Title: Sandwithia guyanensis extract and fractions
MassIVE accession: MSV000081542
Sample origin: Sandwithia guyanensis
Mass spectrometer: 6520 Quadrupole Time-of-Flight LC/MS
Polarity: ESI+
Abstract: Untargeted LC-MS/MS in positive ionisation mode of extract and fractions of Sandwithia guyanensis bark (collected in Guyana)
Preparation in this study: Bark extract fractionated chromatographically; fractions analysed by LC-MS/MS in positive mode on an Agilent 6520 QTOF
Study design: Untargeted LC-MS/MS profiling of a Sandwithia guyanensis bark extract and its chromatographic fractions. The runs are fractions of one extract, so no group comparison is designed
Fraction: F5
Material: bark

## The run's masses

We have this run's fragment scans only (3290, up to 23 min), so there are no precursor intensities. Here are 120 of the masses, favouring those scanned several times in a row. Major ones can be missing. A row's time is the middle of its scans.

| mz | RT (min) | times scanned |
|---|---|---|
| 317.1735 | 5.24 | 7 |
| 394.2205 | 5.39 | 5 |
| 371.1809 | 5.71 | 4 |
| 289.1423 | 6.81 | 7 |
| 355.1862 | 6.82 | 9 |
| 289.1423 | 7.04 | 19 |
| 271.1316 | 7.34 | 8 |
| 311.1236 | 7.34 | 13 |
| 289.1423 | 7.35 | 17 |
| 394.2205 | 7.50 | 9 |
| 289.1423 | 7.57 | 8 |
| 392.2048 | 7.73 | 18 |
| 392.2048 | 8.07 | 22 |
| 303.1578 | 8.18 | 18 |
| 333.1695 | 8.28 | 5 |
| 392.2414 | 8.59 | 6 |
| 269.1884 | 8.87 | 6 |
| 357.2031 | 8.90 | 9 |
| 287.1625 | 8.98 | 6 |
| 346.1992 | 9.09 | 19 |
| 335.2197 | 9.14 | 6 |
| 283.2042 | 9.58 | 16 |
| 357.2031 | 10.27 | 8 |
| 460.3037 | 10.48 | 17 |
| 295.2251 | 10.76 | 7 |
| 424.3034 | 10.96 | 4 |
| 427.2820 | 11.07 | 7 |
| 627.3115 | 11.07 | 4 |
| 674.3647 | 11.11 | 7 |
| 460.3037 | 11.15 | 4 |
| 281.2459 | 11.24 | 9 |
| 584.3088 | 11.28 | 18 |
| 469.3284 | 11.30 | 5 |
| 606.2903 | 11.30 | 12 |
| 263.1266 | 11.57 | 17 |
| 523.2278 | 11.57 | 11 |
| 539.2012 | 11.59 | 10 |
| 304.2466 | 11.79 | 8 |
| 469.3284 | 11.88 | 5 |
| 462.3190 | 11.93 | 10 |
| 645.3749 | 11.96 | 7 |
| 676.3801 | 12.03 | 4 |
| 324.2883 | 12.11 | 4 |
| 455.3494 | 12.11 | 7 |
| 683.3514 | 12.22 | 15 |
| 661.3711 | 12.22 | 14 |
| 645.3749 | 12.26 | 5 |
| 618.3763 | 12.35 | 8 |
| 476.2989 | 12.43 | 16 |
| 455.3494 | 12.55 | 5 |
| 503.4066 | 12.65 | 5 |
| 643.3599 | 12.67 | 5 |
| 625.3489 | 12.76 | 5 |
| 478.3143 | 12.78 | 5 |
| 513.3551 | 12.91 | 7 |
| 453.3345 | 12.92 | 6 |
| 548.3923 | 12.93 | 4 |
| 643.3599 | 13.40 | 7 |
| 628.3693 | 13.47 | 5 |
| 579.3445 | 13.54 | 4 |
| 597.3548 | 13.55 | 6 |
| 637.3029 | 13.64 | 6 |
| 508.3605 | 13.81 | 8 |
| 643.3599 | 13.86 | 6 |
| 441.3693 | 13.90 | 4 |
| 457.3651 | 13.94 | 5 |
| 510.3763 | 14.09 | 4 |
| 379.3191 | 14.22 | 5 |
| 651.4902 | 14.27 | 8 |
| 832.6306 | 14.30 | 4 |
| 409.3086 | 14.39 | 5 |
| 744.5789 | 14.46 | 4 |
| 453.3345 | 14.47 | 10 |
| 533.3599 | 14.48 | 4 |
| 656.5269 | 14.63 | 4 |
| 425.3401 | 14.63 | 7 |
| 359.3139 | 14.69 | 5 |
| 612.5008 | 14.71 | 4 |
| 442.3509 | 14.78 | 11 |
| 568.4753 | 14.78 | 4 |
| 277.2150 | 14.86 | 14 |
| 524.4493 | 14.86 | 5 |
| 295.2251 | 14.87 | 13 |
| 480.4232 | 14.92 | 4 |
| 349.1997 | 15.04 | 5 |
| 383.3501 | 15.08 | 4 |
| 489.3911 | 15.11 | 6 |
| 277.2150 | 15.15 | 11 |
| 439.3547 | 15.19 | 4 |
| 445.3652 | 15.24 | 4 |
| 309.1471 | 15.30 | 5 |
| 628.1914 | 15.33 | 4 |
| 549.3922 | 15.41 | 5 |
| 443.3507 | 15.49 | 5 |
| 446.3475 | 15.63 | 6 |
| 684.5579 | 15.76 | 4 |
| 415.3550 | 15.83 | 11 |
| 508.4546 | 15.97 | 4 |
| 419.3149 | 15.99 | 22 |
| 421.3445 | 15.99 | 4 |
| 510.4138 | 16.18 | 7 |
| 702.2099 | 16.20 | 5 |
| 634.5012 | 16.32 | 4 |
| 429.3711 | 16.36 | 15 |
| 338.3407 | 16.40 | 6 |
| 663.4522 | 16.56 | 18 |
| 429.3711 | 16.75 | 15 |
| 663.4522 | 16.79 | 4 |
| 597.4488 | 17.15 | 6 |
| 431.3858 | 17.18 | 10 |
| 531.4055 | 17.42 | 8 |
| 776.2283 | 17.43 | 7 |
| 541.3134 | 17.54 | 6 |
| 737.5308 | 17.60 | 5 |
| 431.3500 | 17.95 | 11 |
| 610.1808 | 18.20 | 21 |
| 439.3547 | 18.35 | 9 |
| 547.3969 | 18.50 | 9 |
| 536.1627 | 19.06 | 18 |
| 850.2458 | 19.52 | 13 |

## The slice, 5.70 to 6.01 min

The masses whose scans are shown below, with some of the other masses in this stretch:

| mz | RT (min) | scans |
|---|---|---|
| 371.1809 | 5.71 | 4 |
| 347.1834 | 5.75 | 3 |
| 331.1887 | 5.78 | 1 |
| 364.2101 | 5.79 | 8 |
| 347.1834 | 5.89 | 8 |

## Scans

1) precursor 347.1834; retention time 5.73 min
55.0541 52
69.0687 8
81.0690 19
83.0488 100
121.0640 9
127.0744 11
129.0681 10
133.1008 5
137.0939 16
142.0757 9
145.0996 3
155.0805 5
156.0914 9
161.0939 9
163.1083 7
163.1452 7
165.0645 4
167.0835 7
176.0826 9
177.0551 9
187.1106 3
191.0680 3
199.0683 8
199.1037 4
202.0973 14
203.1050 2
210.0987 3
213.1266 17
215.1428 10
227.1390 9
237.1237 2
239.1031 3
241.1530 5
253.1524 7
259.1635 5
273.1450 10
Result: Likely formula C20H26O5 ([M+H]+, ion C20H27O5+). Confidence 0.77. Likely class: Prenol lipids.
Peaks: m/z 215.1428 C15H19O+ | m/z 213.1266 C15H17O+ | m/z 177.0551 C10H9O3+ | m/z 133.1008 C10H13+ | m/z 127.0744 C7H11O2+ | m/z 121.0640 C8H9O+ | m/z 83.0488 C5H7O+ | m/z 81.0690 C6H9+ | m/z 55.0541 C4H7+

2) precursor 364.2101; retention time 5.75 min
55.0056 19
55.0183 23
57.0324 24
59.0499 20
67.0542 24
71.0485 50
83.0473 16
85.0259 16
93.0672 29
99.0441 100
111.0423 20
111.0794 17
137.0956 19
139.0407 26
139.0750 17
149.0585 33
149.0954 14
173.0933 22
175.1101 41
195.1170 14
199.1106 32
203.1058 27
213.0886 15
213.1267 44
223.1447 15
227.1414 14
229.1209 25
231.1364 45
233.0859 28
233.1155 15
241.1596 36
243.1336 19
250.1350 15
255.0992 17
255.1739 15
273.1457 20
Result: The ion is C20H30NO5+.

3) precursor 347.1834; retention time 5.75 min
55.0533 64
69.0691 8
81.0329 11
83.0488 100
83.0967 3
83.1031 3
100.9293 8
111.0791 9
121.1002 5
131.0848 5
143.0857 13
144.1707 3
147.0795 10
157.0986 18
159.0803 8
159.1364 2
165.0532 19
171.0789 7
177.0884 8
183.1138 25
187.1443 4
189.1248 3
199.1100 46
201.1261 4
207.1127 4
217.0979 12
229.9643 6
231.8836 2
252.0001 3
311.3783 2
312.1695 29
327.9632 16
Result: Likely formula C20H26O5 ([M+H]+, ion C20H27O5+). Confidence 0.77. Likely class: Prenol lipids.
Peaks: m/z 159.0803 C11H11O+ | m/z 143.0857 C11H11+ | m/z 131.0848 C10H11+ | m/z 83.0488 C5H7O+ | m/z 81.0329 C5H5O+ | m/z 69.0691 C5H9+ | m/z 55.0533 C4H7+

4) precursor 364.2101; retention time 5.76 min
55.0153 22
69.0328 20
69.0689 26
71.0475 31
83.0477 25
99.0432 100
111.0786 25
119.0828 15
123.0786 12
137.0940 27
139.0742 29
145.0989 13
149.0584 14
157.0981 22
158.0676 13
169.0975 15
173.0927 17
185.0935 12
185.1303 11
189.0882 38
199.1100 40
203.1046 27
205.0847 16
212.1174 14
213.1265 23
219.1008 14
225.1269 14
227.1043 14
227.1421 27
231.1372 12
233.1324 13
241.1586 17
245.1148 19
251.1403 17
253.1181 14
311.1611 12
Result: The ion is C20H30NO5+. This scan alone may not settle the call. Some main peaks are unassigned, so the spectrum may be mixed.

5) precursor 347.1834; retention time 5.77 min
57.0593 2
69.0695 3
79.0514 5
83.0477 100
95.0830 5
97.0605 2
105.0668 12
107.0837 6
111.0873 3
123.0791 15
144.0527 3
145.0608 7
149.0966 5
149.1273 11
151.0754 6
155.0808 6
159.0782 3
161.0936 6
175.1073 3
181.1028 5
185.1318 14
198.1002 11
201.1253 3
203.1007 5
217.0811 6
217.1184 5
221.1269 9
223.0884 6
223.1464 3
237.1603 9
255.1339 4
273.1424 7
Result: Tentative composition C20H27O5+.

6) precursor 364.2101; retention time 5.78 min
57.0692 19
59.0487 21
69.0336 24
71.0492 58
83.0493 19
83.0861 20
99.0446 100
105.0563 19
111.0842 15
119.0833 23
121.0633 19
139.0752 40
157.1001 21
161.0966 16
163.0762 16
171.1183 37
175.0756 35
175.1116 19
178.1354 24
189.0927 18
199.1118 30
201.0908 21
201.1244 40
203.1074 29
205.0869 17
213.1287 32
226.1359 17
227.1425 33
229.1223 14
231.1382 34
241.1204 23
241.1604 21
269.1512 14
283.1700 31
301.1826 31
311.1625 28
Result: Likely formula C20H26O5 ([M+NH4]+, ion C20H30NO5+). Confidence 0.93.
Peaks: m/z 283.1700 C19H23O2+ | m/z 231.1382 C15H19O2+ | m/z 229.1223 C15H17O2+ | m/z 227.1425 C16H19O+ | m/z 226.1359 C16H18O+• | m/z 205.0869 C12H13O3+ | m/z 203.1074 C13H15O2+ | m/z 201.0908 C13H13O2+ | m/z 199.1118 C14H15O+ | m/z 178.1354 C12H18O+• | m/z 175.1116 C12H15O+ | m/z 175.0756 C11H11O2+ | m/z 163.0762 C10H11O2+ | m/z 161.0966 C11H13O+ | m/z 139.0752 C8H11O2+ | m/z 99.0446 C5H7O2+ | m/z 83.0861 C6H11+ | m/z 83.0493 C5H7O+ | m/z 71.0492 C4H7O+ | m/z 69.0336 C4H5O+ | m/z 59.0487 C3H7O+ | m/z 57.0692 C4H9+

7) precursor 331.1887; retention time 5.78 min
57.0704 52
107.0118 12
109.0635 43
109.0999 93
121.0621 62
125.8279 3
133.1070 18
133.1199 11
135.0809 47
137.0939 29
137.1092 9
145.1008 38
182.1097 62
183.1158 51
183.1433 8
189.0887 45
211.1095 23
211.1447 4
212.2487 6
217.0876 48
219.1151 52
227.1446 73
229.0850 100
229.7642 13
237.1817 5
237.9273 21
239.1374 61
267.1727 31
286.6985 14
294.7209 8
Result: The ion is C20H27O4+.

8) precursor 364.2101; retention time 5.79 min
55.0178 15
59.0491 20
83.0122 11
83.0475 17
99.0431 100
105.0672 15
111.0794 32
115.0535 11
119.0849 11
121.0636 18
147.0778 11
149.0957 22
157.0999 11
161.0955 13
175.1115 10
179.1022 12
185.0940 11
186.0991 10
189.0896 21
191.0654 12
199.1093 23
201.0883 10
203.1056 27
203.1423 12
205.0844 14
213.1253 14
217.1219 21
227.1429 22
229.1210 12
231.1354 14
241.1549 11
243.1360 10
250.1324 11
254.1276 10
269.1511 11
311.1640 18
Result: The ion is C20H30NO5+. This scan alone may not settle the call.

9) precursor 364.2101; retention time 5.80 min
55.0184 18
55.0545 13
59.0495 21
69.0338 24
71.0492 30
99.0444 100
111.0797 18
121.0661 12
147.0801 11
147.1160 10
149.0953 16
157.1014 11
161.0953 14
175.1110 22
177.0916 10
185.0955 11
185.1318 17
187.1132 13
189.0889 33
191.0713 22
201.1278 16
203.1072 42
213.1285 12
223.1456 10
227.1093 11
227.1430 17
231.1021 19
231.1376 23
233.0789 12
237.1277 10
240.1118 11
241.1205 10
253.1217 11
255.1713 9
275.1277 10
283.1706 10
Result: Likely formula C20H26O5 ([M+NH4]+, ion C20H30NO5+). Confidence 0.92.
Peaks: m/z 283.1706 C19H23O2+ | m/z 275.1277 C16H19O4+ | m/z 253.1217 C17H17O2+ | m/z 237.1277 C17H17O+ | m/z 231.1376 C15H19O2+ | m/z 231.1021 C14H15O3+ | m/z 227.1430 C16H19O+ | m/z 213.1285 C15H17O+ | m/z 203.1072 C13H15O2+ | m/z 201.1278 C14H17O+ | m/z 191.0713 C11H11O3+ | m/z 185.1318 C14H17+ | m/z 185.0955 C13H13O+ | m/z 177.0916 C11H13O2+ | m/z 175.1110 C12H15O+ | m/z 161.0953 C11H13O+ | m/z 157.1014 C12H13+ | m/z 149.0953 C10H13O+ | m/z 147.1160 C11H15+ | m/z 147.0801 C10H11O+ | m/z 111.0797 C7H11O+ | m/z 99.0444 C5H7O2+ | m/z 71.0492 C4H7O+ | m/z 69.0338 C4H5O+ | m/z 59.0495 C3H7O+ | m/z 55.0545 C4H7+ | m/z 55.0184 C3H3O+

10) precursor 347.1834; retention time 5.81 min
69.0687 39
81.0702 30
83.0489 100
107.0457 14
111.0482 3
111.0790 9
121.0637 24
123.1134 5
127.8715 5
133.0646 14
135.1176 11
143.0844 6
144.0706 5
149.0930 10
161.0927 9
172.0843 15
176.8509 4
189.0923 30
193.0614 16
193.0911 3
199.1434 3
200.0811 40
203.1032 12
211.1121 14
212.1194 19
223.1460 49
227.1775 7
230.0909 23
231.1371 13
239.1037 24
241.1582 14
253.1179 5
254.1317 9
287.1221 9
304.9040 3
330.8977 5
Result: Likely formula C20H26O5 ([M+H]+, ion C20H27O5+).

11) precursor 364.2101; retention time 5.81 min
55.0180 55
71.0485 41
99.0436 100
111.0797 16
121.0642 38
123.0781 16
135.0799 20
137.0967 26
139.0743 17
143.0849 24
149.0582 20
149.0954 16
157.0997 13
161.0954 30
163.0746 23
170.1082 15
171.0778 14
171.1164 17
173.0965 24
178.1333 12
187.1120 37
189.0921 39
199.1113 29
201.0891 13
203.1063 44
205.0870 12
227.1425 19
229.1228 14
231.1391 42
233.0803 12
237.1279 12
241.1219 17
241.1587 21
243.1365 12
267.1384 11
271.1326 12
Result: Likely formula C20H26O5 ([M+NH4]+, ion C20H30NO5+). Confidence 0.91.
Peaks: m/z 271.1326 C17H19O3+ | m/z 267.1384 C18H19O2+ | m/z 241.1587 C17H21O+ | m/z 237.1279 C17H17O+ | m/z 233.0803 C13H13O4+ | m/z 231.1391 C15H19O2+ | m/z 229.1228 C15H17O2+ | m/z 227.1425 C16H19O+ | m/z 205.0870 C12H13O3+ | m/z 203.1063 C13H15O2+ | m/z 199.1113 C14H15O+ | m/z 189.0921 C12H13O2+ | m/z 187.1120 C13H15O+ | m/z 173.0965 C12H13O+ | m/z 171.1164 C13H15+ | m/z 170.1082 C13H14+• | m/z 163.0746 C10H11O2+ | m/z 161.0954 C11H13O+ | m/z 149.0954 C10H13O+ | m/z 143.0849 C11H11+ | m/z 137.0967 C9H13O+ | m/z 135.0799 C9H11O+ | m/z 121.0642 C8H9O+ | m/z 111.0797 C7H11O+ | m/z 99.0436 C5H7O2+ | m/z 71.0485 C4H7O+ | m/z 55.0180 C3H3O+

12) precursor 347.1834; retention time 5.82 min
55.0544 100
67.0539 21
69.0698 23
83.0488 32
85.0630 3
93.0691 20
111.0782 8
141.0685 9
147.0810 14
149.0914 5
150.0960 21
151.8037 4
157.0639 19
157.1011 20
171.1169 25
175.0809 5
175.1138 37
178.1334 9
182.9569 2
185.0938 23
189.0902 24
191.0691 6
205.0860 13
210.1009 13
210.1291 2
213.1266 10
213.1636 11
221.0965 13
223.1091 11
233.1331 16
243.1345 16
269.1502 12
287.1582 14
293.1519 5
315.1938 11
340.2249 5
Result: Likely formula C20H26O5 ([M+H]+, ion C20H27O5+). Confidence 0.75.
Peaks: m/z 233.1331 C18H17+ | m/z 213.1636 C16H21+ | m/z 213.1266 C15H17O+ | m/z 205.0860 C12H13O3+ | m/z 189.0902 C12H13O2+ | m/z 171.1169 C13H15+ | m/z 157.1011 C12H13+ | m/z 157.0639 C11H9O+ | m/z 147.0810 C10H11O+ | m/z 93.0691 C7H9+ | m/z 83.0488 C5H7O+ | m/z 69.0698 C5H9+ | m/z 67.0539 C5H7+ | m/z 55.0544 C4H7+

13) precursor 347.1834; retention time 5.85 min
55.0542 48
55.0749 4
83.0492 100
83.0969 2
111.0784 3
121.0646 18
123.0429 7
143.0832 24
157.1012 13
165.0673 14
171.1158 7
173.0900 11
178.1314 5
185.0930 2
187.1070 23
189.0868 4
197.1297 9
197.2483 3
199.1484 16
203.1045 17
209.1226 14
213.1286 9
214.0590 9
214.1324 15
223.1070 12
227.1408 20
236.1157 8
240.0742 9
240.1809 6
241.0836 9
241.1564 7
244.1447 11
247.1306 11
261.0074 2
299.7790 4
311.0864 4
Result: Likely formula C20H26O5 ([M+H]+, ion C20H27O5+). Confidence 0.79.
Peaks: m/z 199.1484 C15H19+ | m/z 157.1012 C12H13+ | m/z 121.0646 C8H9O+ | m/z 83.0492 C5H7O+ | m/z 55.0542 C4H7+
Structure candidates for C20H28O6 [M+H-H2O]+, most likely first: CC(C)=CC(=O)OC1C2C(CC(C)C3C(O)CC(=O)C13C)OC(=O)C2C: 0.13 | CC(C)=CC(=O)OC1CC2(C)C(C=C1C)OC1C(O)C(O)C2(C)C12CO2: 0.06 | none of these: 0.81

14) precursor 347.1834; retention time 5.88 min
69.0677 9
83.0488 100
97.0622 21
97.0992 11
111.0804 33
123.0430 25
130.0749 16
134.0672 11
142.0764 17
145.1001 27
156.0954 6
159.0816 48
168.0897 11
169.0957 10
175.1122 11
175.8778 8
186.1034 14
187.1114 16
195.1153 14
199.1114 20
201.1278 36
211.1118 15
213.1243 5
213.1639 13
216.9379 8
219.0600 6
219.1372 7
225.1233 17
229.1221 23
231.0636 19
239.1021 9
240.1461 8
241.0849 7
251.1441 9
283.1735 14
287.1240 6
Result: Likely formula C20H26O5 ([M+H]+, ion C20H27O5+). Confidence 0.78. Likely class: Prenol lipids.
Peaks: m/z 251.1441 C18H19O+ | m/z 229.1221 C15H17O2+ | m/z 219.1372 C14H19O2+ | m/z 213.1639 C16H21+ | m/z 211.1118 C15H15O+ | m/z 201.1278 C14H17O+ | m/z 199.1114 C14H15O+ | m/z 187.1114 C13H15O+ | m/z 186.1034 C13H14O+• | m/z 175.1122 C12H15O+ | m/z 111.0804 C7H11O+ | m/z 83.0488 C5H7O+

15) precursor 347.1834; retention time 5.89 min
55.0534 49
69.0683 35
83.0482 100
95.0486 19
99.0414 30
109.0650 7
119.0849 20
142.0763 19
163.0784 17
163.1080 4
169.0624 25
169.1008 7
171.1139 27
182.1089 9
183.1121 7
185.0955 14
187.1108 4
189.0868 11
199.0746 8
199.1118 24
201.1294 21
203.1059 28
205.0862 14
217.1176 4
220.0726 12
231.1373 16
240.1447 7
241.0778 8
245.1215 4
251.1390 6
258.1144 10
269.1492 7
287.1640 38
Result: Likely formula C20H26O5 ([M+H]+, ion C20H27O5+). Confidence 0.78.
Peaks: m/z 287.1640 C18H23O3+ | m/z 231.1373 C15H19O2+ | m/z 220.0726 C12H12O4+• | m/z 205.0862 C12H13O3+ | m/z 203.1059 C13H15O2+ | m/z 199.1118 C14H15O+ | m/z 199.0746 C13H11O2+ | m/z 185.0955 C13H13O+ | m/z 169.1008 C13H13+ | m/z 119.0849 C9H11+ | m/z 109.0650 C7H9O+ | m/z 95.0486 C6H7O+ | m/z 83.0482 C5H7O+ | m/z 55.0534 C4H7+

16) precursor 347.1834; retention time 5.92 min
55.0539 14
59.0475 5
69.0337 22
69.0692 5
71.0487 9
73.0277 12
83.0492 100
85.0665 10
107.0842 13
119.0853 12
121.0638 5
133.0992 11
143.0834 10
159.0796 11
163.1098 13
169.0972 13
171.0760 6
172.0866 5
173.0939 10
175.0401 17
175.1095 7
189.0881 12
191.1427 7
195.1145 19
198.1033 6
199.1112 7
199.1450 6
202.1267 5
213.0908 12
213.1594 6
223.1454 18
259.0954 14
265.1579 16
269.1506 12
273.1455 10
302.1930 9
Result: Likely formula C20H26O5 ([M+H]+, ion C20H27O5+). Confidence 0.78.
Peaks: m/z 265.1579 C19H21O+ | m/z 259.0954 C15H15O4+ | m/z 213.0908 C14H13O2+ | m/z 199.1112 C14H15O+ | m/z 191.1427 C13H19O+ | m/z 159.0796 C11H11O+ | m/z 119.0853 C9H11+ | m/z 83.0492 C5H7O+ | m/z 73.0277 C3H5O2+ | m/z 71.0487 C4H7O+ | m/z 69.0692 C5H9+ | m/z 69.0337 C4H5O+ | m/z 55.0539 C4H7+

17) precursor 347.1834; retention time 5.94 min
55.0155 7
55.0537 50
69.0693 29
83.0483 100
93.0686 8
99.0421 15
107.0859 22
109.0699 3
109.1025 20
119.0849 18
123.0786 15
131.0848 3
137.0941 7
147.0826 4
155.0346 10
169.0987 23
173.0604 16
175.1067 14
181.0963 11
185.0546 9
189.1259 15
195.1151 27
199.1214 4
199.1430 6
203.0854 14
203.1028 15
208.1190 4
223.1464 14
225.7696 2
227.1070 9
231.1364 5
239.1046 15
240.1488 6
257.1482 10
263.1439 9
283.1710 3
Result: Likely formula C20H26O5 ([M+H]+, ion C20H27O5+). Confidence 0.77.
Peaks: m/z 263.1439 C19H19O+ | m/z 227.1070 C15H15O2+ | m/z 173.0604 C11H9O2+ | m/z 155.0346 C7H7O4+ | m/z 119.0849 C9H11+ | m/z 107.0859 C8H11+ | m/z 83.0483 C5H7O+ | m/z 69.0693 C5H9+ | m/z 55.0537 C4H7+
Structure candidates for C20H26O5 [M+H]+, most likely first: Brevilin a, CC=C(C)C(=O)OC1C2C(CC(C)C3C=CC(=O)C31C)OC(=O)C2C: 0.10 | none of these: 0.90

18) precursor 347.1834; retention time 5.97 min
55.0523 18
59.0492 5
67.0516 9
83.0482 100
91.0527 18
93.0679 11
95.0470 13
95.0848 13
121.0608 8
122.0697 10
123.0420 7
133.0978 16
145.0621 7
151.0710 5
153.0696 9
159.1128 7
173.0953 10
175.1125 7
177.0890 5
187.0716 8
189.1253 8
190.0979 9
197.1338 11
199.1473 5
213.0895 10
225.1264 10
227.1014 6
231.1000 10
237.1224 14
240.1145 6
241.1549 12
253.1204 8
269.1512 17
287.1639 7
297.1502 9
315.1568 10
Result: Tentative composition C20H27O5+.

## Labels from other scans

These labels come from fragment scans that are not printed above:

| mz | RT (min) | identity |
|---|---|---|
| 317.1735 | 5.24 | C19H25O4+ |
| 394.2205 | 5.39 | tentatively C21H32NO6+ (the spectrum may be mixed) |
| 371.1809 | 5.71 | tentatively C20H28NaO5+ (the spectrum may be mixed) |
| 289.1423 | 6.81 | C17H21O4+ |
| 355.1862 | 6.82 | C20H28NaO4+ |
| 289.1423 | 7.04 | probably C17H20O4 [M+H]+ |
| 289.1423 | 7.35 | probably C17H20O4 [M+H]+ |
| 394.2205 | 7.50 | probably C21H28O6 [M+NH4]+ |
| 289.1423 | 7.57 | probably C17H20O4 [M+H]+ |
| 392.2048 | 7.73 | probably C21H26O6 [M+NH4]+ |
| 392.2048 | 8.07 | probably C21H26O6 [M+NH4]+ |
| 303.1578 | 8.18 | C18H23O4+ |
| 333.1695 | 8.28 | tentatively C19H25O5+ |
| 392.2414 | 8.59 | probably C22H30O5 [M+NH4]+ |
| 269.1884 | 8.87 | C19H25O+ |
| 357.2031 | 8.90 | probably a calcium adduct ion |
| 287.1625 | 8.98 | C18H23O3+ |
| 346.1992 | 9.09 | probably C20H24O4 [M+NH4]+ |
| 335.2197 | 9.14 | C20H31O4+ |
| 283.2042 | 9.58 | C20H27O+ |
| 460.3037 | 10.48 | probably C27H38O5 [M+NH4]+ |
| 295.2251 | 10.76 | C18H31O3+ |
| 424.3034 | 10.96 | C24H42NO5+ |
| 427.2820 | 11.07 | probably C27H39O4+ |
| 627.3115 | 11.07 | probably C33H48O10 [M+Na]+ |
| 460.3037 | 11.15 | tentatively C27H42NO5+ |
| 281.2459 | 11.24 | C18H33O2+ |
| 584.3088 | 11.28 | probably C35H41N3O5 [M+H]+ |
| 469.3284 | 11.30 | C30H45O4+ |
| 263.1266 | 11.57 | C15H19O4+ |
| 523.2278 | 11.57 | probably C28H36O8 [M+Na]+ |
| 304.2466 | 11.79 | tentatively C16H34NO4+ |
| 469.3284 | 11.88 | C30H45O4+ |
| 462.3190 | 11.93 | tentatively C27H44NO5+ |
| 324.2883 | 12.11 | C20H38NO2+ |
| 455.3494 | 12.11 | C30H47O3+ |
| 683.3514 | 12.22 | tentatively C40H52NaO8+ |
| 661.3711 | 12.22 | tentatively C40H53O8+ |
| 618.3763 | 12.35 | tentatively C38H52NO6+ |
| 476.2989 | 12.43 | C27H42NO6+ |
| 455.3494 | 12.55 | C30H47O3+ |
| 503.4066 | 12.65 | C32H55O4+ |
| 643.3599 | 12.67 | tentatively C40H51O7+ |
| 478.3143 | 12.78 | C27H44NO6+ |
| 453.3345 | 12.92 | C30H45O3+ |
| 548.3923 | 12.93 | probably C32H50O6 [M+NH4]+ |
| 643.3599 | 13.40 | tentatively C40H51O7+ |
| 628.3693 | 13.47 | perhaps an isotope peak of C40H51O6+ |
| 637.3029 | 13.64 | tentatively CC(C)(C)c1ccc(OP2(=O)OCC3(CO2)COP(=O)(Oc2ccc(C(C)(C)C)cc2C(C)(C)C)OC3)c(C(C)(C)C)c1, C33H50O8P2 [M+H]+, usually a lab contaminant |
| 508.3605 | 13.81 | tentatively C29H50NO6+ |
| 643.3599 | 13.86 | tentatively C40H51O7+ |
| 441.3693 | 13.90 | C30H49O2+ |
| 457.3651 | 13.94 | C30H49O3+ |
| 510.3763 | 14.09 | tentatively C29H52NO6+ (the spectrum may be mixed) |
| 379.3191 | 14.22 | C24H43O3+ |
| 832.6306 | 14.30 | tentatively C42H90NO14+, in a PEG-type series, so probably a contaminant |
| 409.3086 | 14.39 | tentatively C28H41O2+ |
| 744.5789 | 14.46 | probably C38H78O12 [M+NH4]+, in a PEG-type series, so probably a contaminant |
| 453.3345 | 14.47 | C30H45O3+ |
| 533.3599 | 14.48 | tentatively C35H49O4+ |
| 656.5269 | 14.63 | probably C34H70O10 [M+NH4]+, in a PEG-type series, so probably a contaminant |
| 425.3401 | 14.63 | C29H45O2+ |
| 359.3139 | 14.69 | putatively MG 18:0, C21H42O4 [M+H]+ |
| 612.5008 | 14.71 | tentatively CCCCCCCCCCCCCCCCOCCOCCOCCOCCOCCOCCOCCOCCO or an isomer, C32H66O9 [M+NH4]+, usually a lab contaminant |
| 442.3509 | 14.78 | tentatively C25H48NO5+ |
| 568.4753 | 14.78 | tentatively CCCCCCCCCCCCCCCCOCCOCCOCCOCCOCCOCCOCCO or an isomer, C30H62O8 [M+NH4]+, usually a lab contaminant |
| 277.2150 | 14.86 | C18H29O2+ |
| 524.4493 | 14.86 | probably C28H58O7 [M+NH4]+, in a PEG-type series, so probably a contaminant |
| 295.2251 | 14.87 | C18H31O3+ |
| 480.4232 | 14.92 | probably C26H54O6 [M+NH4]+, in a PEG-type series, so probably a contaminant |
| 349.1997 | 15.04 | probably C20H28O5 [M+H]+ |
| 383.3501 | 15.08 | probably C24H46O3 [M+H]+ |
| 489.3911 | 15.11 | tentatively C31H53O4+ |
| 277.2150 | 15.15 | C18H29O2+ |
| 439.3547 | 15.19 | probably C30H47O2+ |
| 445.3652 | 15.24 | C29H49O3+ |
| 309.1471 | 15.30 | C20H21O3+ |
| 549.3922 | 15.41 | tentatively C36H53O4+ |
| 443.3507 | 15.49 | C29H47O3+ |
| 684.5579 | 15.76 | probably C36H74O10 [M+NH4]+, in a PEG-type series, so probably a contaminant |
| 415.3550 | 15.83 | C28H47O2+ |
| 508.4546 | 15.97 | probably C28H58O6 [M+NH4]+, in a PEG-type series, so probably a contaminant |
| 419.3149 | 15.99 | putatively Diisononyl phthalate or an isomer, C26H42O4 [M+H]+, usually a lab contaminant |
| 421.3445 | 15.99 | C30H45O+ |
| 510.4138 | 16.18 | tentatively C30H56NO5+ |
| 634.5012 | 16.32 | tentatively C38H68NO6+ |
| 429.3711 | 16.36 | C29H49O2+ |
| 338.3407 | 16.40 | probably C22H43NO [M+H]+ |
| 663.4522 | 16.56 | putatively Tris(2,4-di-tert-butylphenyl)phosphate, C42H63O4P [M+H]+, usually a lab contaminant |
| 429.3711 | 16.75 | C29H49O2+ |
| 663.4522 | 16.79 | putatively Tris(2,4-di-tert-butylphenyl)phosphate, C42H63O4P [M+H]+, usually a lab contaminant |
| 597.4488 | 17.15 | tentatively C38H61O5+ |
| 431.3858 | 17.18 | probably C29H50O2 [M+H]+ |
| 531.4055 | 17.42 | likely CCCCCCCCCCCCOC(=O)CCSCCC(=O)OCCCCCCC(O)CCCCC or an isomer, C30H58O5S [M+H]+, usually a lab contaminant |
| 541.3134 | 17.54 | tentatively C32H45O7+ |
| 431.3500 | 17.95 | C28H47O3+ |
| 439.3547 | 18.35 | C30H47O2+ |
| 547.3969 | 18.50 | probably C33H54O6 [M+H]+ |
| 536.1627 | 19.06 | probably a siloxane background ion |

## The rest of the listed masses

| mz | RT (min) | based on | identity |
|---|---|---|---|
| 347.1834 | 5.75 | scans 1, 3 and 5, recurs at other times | probably C20H26O5 [M+H]+ (perhaps background, or a peak's tail) |
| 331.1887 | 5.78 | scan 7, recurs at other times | probably C20H27O4+ (perhaps background, or a peak's tail) |
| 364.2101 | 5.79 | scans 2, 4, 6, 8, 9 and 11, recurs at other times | probably C20H26O5 [M+NH4]+ (perhaps background, or a peak's tail) |
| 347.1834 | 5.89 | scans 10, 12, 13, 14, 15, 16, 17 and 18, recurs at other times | probably C20H26O5 [M+H]+ (perhaps background, or a peak's tail) |
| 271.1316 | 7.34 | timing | probably [M+H-H2O]+ of the molecule that gives 289.1423 (C17H20O4) |
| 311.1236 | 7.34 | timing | probably [M+Na]+ of the molecule that gives 289.1423 (C17H20O4) |
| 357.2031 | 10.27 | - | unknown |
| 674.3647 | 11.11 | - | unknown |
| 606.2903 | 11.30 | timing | probably [M+Na]+ of the molecule that gives 584.3088 (C35H41N3O5) |
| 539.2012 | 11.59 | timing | probably [M+K]+ of the molecule that gives 523.2278 (C28H36O8) |
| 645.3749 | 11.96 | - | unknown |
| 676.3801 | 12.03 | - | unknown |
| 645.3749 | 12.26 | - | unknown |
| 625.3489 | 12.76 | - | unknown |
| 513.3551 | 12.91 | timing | probably [M+H-H2O]+ of the molecule that gives 548.3923 (C32H50O6) |
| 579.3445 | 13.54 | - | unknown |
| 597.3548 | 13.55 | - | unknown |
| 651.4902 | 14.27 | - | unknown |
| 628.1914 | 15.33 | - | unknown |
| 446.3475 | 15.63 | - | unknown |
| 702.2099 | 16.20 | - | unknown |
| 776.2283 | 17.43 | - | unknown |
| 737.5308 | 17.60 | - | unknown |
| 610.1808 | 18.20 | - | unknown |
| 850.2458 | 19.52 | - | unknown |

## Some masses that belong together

- At 7.35 min, 3 masses probably come from one molecule, C17H20O4: 289.1423 [M+H]+, 311.1236 [M+Na]+ and 271.1316 [M+H-H2O]+.
- At 11.28 min, 2 masses probably come from one molecule, C35H41N3O5: 584.3088 [M+H]+ and 606.2903 [M+Na]+.
- At 11.57 min, 2 masses probably come from one molecule, C28H36O8: 523.2278 [M+Na]+ and 539.2012 [M+K]+.
- At 12.93 min, 2 masses probably come from one molecule, C32H50O6: 548.3923 [M+NH4]+ and 513.3551 [M+H-H2O]+.